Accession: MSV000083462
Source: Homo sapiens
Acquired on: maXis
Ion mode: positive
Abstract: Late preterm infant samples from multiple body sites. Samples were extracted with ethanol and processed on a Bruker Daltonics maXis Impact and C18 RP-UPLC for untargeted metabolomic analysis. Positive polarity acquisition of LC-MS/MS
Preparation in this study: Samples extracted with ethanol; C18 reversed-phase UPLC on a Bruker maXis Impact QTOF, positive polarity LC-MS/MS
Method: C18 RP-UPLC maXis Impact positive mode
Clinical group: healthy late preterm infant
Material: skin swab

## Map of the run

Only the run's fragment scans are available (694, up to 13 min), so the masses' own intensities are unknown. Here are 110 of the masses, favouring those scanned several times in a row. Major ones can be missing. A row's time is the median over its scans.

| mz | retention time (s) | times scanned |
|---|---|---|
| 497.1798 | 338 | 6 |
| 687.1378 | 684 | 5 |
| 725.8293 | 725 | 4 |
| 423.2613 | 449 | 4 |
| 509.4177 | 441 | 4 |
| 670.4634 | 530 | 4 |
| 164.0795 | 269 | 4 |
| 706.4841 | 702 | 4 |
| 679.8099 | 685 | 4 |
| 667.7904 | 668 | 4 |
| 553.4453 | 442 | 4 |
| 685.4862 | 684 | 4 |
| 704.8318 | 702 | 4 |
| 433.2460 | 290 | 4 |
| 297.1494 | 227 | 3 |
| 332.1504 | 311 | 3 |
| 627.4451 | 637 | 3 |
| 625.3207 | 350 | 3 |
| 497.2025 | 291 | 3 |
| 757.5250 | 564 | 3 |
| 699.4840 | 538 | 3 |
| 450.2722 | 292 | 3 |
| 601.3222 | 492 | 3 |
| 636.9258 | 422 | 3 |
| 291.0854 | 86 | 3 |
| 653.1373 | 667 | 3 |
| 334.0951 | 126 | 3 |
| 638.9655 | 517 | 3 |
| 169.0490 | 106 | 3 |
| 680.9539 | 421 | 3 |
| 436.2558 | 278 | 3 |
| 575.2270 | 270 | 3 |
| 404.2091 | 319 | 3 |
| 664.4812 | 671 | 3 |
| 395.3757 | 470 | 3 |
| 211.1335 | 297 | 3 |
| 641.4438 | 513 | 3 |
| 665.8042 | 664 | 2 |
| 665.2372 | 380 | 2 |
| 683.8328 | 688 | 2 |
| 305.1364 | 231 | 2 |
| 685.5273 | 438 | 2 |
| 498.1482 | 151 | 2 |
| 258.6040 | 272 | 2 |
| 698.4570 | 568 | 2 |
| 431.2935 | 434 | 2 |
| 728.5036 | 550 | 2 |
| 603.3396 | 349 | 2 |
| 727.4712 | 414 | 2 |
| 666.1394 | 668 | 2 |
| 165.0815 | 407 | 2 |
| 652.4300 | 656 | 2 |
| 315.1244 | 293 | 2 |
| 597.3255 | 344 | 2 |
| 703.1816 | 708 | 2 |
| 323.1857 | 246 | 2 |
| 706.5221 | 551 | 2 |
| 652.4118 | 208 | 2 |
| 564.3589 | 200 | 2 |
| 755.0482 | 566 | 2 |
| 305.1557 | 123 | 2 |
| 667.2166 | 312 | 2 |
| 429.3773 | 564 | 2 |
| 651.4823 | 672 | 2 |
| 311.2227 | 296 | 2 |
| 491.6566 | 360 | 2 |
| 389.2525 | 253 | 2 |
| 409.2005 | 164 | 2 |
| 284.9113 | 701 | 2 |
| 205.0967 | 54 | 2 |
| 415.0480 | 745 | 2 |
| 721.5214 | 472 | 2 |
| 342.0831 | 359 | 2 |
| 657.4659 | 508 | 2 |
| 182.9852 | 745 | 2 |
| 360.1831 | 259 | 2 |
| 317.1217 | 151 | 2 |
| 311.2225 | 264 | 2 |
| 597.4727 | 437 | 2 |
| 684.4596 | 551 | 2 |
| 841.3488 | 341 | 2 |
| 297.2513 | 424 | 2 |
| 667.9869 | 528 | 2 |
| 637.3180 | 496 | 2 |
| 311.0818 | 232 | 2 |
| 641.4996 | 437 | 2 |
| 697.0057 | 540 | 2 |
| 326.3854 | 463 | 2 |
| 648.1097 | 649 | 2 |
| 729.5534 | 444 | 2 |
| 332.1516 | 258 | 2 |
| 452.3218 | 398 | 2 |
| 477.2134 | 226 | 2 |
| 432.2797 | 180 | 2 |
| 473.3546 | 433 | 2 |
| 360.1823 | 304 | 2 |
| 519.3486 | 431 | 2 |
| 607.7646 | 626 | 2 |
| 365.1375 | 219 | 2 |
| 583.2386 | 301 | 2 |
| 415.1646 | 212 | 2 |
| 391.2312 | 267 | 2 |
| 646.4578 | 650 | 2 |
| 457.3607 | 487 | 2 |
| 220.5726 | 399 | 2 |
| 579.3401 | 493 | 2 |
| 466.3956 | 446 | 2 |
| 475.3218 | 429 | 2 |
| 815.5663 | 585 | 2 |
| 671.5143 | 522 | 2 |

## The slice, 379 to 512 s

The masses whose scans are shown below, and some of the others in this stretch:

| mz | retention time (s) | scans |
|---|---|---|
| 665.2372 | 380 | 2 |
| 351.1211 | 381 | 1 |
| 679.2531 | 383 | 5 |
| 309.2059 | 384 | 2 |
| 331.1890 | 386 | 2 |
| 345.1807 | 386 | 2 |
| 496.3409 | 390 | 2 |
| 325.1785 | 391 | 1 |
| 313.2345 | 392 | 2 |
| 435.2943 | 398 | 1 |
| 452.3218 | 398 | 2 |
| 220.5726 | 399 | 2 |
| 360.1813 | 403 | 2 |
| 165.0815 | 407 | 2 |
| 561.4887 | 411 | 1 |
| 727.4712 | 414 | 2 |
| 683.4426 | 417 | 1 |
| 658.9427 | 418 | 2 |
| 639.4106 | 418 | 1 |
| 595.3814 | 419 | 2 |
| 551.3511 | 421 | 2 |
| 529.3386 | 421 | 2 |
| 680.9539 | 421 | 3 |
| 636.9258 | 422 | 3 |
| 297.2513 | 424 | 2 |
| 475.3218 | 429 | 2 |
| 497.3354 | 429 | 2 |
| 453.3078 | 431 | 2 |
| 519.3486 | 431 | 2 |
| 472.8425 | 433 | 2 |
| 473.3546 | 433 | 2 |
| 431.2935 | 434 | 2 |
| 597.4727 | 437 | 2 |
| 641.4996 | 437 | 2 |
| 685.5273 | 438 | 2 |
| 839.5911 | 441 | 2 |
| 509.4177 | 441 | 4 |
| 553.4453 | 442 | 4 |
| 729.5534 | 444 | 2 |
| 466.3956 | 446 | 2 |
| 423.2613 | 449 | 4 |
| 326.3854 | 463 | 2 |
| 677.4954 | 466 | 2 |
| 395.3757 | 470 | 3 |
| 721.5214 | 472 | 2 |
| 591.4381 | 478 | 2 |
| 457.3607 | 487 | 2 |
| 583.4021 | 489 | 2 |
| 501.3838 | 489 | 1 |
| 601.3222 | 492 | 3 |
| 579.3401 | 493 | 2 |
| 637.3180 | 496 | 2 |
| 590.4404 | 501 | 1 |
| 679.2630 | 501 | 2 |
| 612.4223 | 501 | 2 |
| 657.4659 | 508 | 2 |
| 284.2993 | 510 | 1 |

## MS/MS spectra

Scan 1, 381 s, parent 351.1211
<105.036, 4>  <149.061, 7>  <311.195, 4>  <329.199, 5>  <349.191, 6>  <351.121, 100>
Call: Ion formula probably C19H20NaO5+.

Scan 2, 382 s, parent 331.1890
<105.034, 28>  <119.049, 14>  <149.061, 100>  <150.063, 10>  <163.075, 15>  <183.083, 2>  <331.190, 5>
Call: Tentatively 2-(2-heptoxyethoxy)ethyl benzoate, CCCCCCCOCCOCCOC(=O)c1ccccc1 (C18H28O4, [M+Na]+). (p = 0.58).
Assigned peaks:
- m/z 331.190 precursor
- m/z 149.061 C9H9O2+
- m/z 119.049 C8H7O+
- m/z 105.034 C7H5O+
Chance of each structure for C18H28O4 [M+Na]+:
- 2-(2-heptoxyethoxy)ethyl benzoate, CCCCCCCOCCOCCOC(=O)c1ccccc1 0.58
- not listed 0.42

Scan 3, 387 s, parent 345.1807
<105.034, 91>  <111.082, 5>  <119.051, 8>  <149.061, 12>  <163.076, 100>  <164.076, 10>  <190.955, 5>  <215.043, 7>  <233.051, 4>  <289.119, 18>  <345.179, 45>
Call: Ion C15H31NaO5P+, likely [M+Na]+ of C15H31O5P; structure open. (p = 0.73). Likely class: Organic phosphonic acids and derivatives. A better scan would help confirm this.
Assigned peaks:
- m/z 345.179 precursor
- m/z 289.119 C11H23NaO5P+ (C4H8 lost)
- m/z 215.043 C7H13NaO4P+
- m/z 163.076 C10H11O2+
- m/z 149.061 C9H9O2+
- m/z 119.051 C8H7O+
- m/z 111.082 C7H11O+
- m/z 105.034 C7H5O+
Chance of each structure for C15H31O5P [M+Na]+:
- butyl 3-dibutoxyphosphorylpropanoate, CCCCOC(=O)CCP(=O)(OCCCC)OCCCC 0.33
- butyl 2-dibutoxyphosphorylpropanoate, CCCCOC(=O)C(C)P(=O)(OCCCC)OCCCC 0.05
- not listed 0.62

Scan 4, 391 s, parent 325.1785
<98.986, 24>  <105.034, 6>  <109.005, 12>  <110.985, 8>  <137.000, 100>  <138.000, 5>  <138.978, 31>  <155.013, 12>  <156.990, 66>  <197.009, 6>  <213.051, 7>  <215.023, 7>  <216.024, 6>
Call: Ion C14H30O6P+, likely [M+H]+ of C14H29O6P; structure open. (p = 0.75).
Assigned peaks:
- m/z 213.051 C6H14O6P+
- m/z 156.990 C2H6O6P+
- m/z 138.978 C2H4O5P+
- m/z 137.000 C3H6O4P+
- m/z 110.985 CH4O4P+
- m/z 109.005 C2H6O3P+
- m/z 105.034 C7H5O+
- m/z 98.986 H4O4P+
Chance of each structure for C14H29O6P [M+H]+:
- CCCCOC(=O)COP(=O)(OCCCC)OCCCC (in silico) 0.10
- not listed 0.90

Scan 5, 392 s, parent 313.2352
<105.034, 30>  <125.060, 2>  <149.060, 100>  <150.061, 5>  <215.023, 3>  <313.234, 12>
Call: Tentative formulas, best first: C18H33O4+, score 0.22. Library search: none.

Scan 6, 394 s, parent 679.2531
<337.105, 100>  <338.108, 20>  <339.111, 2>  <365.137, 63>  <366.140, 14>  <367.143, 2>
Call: Ion C38H40NaO10+, likely [2M+Na]+ of C19H20O5; structure open. This ion alone may not settle the call. (p = 0.74)

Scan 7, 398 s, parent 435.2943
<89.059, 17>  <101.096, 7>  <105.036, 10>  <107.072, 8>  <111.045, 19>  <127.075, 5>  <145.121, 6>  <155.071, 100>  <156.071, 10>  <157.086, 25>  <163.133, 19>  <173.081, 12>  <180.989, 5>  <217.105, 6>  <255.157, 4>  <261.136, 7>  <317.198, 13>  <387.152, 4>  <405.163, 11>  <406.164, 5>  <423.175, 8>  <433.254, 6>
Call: [M+H]+ of C22H42O8. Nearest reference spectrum Bis[2-(2-butoxyethoxy)ethyl] hexandioate, CCCCOCCOCCOC(=O)CCCCC(=O)OCCOCCOCCCC; the fit is partial, so an isomer is as likely.
Assigned peaks:
- m/z 317.198 C16H29O6+
- m/z 261.136 C12H21O6+
- m/z 217.105 C10H17O5+
- m/z 173.081 C8H13O4+
- m/z 163.133 C8H19O3+
- m/z 157.086 C8H13O3+
- m/z 155.071 C8H11O3+
- m/z 145.121 C8H17O2+
- m/z 127.075 C7H11O2+
- m/z 111.045 C6H7O2+
- m/z 101.096 C6H13O+
- m/z 89.059 C4H9O2+

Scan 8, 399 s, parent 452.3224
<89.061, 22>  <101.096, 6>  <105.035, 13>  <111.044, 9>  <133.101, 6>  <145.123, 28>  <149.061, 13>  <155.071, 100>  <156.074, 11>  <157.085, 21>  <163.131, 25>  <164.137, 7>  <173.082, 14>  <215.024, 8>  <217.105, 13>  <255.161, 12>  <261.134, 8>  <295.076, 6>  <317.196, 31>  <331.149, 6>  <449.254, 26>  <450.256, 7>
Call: Comes out with scan 7, and the two masses fit one molecule, C22H42O8, as [M+H]+ there and [M+NH4]+ here. Tentatively Bis[2-(2-butoxyethoxy)ethyl] hexandioate, CCCCOCCOCCOC(=O)CCCCC(=O)OCCOCCOCCCC (C22H42O8, [M+NH4]+). (p = 0.67).
Assigned peaks:
- m/z 217.105 C10H17O5+
- m/z 173.082 C8H13O4+
- m/z 157.085 C8H13O3+
- m/z 155.071 C8H11O3+
- m/z 149.061 C9H9O2+
- m/z 145.123 C8H17O2+
- m/z 133.101 C10H13+
- m/z 111.044 C6H7O2+
- m/z 105.035 C7H5O+
- m/z 101.096 C6H13O+
- m/z 89.061 C4H9O2+
Chance of each structure for C22H42O8 [M+NH4]+:
- Bis[2-(2-butoxyethoxy)ethyl] hexandioate, CCCCOCCOCCOC(=O)CCCCC(=O)OCCOCCOCCCC 0.67
- bis[2-[2-(2-methylpropoxy)ethoxy]ethyl] hexanedioate, CC(C)COCCOCCOC(=O)CCCCC(=O)OCCOCCOCC(C)C 0.05
- not listed 0.28

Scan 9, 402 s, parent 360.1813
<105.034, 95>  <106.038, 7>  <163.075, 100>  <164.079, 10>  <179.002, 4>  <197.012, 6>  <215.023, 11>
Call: Tentatively Di(propylene glycol) dibenzoate, CC(COCC(C)OC(=O)c1ccccc1)OC(=O)c1ccccc1 (C20H22O5, [M+NH4]+). (p = 0.62). Likely class: Benzene and substituted derivatives.
Assigned peaks:
- m/z 163.075 C10H11O2+
- m/z 105.034 C7H5O+
Chance of each structure for C20H22O5 [M+NH4]+:
- Di(propylene glycol) dibenzoate, CC(COCC(C)OC(=O)c1ccccc1)OC(=O)c1ccccc1 0.62
- 2-(2-benzoyloxypropoxy)propyl benzoate, CC(COC(=O)c1ccccc1)OCC(C)OC(=O)c1ccccc1 0.14
- 2-(1-benzoyloxypropan-2-yloxy)propyl benzoate, CC(COC(=O)c1ccccc1)OC(C)COC(=O)c1ccccc1 0.06
- 3-(3-benzoyloxypropoxy)propyl benzoate, O=C(OCCCOCCCOC(=O)c1ccccc1)c1ccccc1 0.04
- not listed 0.14

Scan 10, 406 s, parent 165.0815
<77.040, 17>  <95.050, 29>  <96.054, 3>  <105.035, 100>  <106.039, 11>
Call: Ion formula probably C10H11O2+. What was isolated is the M+2 isotope of that ion. (p = 0.70)

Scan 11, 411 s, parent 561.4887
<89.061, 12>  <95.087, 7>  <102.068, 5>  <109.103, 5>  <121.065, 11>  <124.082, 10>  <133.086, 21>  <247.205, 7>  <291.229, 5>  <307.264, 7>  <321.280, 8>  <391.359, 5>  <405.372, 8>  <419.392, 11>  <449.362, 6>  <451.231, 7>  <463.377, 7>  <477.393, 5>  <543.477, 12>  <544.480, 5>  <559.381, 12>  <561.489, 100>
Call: Composition C36H65O4+; not identified further. A better scan would help confirm this. (p = 0.97).
Assigned peaks:
- m/z 561.489 precursor
- m/z 543.477 C36H63O3+ (H2O lost)
- m/z 477.393 C30H53O4+ (C6H12 lost)
- m/z 463.377 C29H51O4+ (C7H14 lost)
- m/z 449.362 C28H49O4+
- m/z 419.392 C28H51O2+
- m/z 405.372 C27H49O2+
- m/z 391.359 C26H47O2+
- m/z 321.280 C21H37O2+
- m/z 307.264 C20H35O2+
- m/z 247.205 C17H27O+
- m/z 121.065 C8H9O+
- m/z 109.103 C8H13+
- m/z 95.087 C7H11+

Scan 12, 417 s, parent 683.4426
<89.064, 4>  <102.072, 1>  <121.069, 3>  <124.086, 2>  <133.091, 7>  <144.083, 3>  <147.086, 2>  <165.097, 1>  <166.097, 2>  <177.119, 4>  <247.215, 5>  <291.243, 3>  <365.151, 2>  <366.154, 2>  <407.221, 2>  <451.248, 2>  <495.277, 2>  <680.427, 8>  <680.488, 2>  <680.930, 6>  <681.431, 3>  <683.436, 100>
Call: Ion formula probably C35H64NaO11+. A better scan would help confirm this.

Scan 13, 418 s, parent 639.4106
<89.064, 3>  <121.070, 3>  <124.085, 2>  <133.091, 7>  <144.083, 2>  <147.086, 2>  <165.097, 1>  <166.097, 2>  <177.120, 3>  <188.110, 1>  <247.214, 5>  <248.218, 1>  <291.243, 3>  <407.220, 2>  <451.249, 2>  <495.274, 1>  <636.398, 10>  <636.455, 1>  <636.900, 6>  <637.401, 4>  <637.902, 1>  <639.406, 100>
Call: Ion formula probably C33H60NaO10+. A better scan would help confirm this.

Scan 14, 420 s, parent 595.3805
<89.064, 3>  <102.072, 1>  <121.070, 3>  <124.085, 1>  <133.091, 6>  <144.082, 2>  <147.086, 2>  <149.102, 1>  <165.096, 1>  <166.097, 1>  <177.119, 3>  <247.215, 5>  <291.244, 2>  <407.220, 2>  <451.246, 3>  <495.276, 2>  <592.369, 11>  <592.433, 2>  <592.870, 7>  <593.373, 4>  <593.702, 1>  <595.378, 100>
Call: Ion formula probably C31H56NaO9+. A better scan would help confirm this.

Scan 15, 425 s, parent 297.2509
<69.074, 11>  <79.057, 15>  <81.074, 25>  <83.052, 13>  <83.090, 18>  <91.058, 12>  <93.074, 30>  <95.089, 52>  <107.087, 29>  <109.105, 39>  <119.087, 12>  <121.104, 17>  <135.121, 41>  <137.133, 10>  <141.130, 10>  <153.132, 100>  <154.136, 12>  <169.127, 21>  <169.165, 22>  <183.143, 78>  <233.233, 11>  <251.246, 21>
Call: Losses from the precursor: CH2O2 to 251.246, CH2O2 + H2O to 233.233. No formula scored well. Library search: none.

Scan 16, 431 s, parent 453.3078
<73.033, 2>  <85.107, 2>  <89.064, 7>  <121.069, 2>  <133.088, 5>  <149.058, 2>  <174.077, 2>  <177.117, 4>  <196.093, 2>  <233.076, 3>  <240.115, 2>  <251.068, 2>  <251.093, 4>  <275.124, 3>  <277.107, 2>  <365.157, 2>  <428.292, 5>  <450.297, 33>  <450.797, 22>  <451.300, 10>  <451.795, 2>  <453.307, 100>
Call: Ion formula probably C22H45O9+. The call may need more than this one scan.

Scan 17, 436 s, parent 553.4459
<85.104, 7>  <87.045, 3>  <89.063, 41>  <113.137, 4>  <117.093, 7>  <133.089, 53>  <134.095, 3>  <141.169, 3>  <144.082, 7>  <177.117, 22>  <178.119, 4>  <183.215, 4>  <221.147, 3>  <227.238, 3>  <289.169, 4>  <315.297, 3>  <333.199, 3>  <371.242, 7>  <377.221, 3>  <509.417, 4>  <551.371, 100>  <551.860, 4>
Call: Ion formula probably C28H61N2O8+. This ion alone may not settle the call. Some main peaks are unassigned, so the spectrum may be mixed.

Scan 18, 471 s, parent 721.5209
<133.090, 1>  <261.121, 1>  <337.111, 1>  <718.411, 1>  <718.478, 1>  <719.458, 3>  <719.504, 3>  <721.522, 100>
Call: Ion formula probably C40H74NaO9+. This ion alone may not settle the call.

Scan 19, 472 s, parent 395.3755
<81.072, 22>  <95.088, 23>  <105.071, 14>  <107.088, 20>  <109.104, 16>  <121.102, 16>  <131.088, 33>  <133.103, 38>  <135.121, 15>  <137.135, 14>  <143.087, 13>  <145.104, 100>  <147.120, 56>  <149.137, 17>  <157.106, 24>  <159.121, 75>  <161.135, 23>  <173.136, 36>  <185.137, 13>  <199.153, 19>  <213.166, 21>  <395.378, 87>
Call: Small ions: 121.102 C9H13+. No formula scored well. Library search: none.

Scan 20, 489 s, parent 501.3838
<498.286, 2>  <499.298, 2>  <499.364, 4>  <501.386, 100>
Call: Ion formula probably C32H51O4+. What was isolated is the M+2 isotope of that ion.

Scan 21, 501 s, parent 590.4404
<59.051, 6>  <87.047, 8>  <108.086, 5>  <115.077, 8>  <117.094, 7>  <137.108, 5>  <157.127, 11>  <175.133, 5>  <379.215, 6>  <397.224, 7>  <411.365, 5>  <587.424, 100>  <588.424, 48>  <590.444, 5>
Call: Small ions: 137.108 C8H13N2+, 59.051 C3H7O+. No formula scored well. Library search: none.

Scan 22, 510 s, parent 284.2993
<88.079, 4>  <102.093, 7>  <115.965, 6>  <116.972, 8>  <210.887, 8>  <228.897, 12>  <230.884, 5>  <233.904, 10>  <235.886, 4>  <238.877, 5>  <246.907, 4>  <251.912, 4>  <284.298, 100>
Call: Likely inorganic or metal-containing ion. (p = 0.80)

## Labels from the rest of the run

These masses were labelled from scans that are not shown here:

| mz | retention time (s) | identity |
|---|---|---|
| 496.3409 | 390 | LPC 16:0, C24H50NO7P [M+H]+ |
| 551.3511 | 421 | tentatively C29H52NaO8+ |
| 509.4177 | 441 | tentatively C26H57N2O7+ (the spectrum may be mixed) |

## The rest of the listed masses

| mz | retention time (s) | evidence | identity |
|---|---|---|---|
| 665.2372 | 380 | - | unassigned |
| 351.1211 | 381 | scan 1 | tentatively C19H20NaO5+ |
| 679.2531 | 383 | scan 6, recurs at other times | probably C19H20O5 [2M+Na]+ (perhaps background, or a peak's tail) |
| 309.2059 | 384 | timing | probably [M+H]+ of the molecule that gives 331.1890 (tentatively 2-(2-heptoxyethoxy)ethyl benzoate), usually a lab contaminant |
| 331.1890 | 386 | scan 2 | tentatively 2-(2-heptoxyethoxy)ethyl benzoate, C18H28O4 [M+Na]+, usually a lab contaminant |
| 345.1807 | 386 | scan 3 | probably C15H31O5P [M+Na]+ |
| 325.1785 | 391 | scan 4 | probably C14H29O6P [M+H]+ |
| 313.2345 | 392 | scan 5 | unassigned |
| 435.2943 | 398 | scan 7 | tentatively Bis[2-(2-butoxyethoxy)ethyl] hexandioate or an isomer, C22H42O8 [M+H]+, usually a lab contaminant |
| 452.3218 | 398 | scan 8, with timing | probably [M+NH4]+ of the molecule that gives 435.2943 (tentatively Bis[2-(2-butoxyethoxy)ethyl] hexandioate or an isomer), usually a lab contaminant |
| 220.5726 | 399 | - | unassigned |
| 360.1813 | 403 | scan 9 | tentatively Di(propylene glycol) dibenzoate, C20H22O5 [M+NH4]+, usually a lab contaminant |
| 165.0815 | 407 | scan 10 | perhaps an isotope peak of C10H11O2+ |
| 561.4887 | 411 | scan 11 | probably C36H65O4+ |
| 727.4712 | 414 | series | probably a PEG-type polymer or detergent, in a series with steps of C2H4O |
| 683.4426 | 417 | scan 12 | tentatively C35H64NaO11+, in a PEG-type series, so probably a contaminant |
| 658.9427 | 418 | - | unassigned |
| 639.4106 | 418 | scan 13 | tentatively C33H60NaO10+ |
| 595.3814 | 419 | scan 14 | tentatively C31H56NaO9+ |
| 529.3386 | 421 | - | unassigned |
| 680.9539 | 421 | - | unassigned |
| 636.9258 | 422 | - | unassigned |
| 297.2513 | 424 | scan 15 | unassigned |
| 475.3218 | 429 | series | probably a PEG-type polymer or detergent, in a series with steps of C2H4O |
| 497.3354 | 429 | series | probably a PEG-type polymer or detergent, in a series with steps of C2H4O |
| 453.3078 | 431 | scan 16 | tentatively C22H45O9+, in a PEG-type series, so probably a contaminant |
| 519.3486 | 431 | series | probably a PEG-type polymer or detergent, in a series with steps of C2H4O |
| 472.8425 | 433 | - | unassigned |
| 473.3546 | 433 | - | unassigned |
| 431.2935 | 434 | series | probably a PEG-type polymer or detergent, in a series with steps of C2H4O |
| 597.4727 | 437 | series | probably a PEG-type polymer or detergent, in a series with steps of C2H4O |
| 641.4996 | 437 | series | probably a PEG-type polymer or detergent, in a series with steps of C2H4O |
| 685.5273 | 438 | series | probably a PEG-type polymer or detergent, in a series with steps of C2H4O |
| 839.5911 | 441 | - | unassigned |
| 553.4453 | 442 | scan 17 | tentatively C28H61N2O8+ (the spectrum may be mixed) |
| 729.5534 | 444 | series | probably a PEG-type polymer or detergent, in a series with steps of C2H4O |
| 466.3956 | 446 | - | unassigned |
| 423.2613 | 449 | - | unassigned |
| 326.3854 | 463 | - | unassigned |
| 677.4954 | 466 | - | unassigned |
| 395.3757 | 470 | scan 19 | unassigned |
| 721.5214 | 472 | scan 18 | tentatively C40H74NaO9+ |
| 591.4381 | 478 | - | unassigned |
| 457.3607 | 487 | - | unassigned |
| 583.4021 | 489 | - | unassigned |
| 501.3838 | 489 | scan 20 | perhaps an isotope peak of C32H51O4+ |
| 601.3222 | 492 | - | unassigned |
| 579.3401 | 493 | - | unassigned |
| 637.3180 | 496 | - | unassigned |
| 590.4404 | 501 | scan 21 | unassigned |
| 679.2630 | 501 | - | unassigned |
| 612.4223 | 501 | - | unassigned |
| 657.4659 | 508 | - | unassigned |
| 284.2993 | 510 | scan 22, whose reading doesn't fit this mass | unassigned |

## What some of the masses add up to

- At 386 s, 2 masses probably come from one molecule, tentatively 2-(2-heptoxyethoxy)ethyl benzoate (C18H28O4), usually a lab contaminant: 331.1890 [M+Na]+ and 309.2059 [M+H]+.
- At 398 s, 2 masses probably come from one molecule, tentatively Bis[2-(2-butoxyethoxy)ethyl] hexandioate or an isomer (C22H42O8), usually a lab contaminant: 435.2943 [M+H]+ and 452.3218 [M+NH4]+.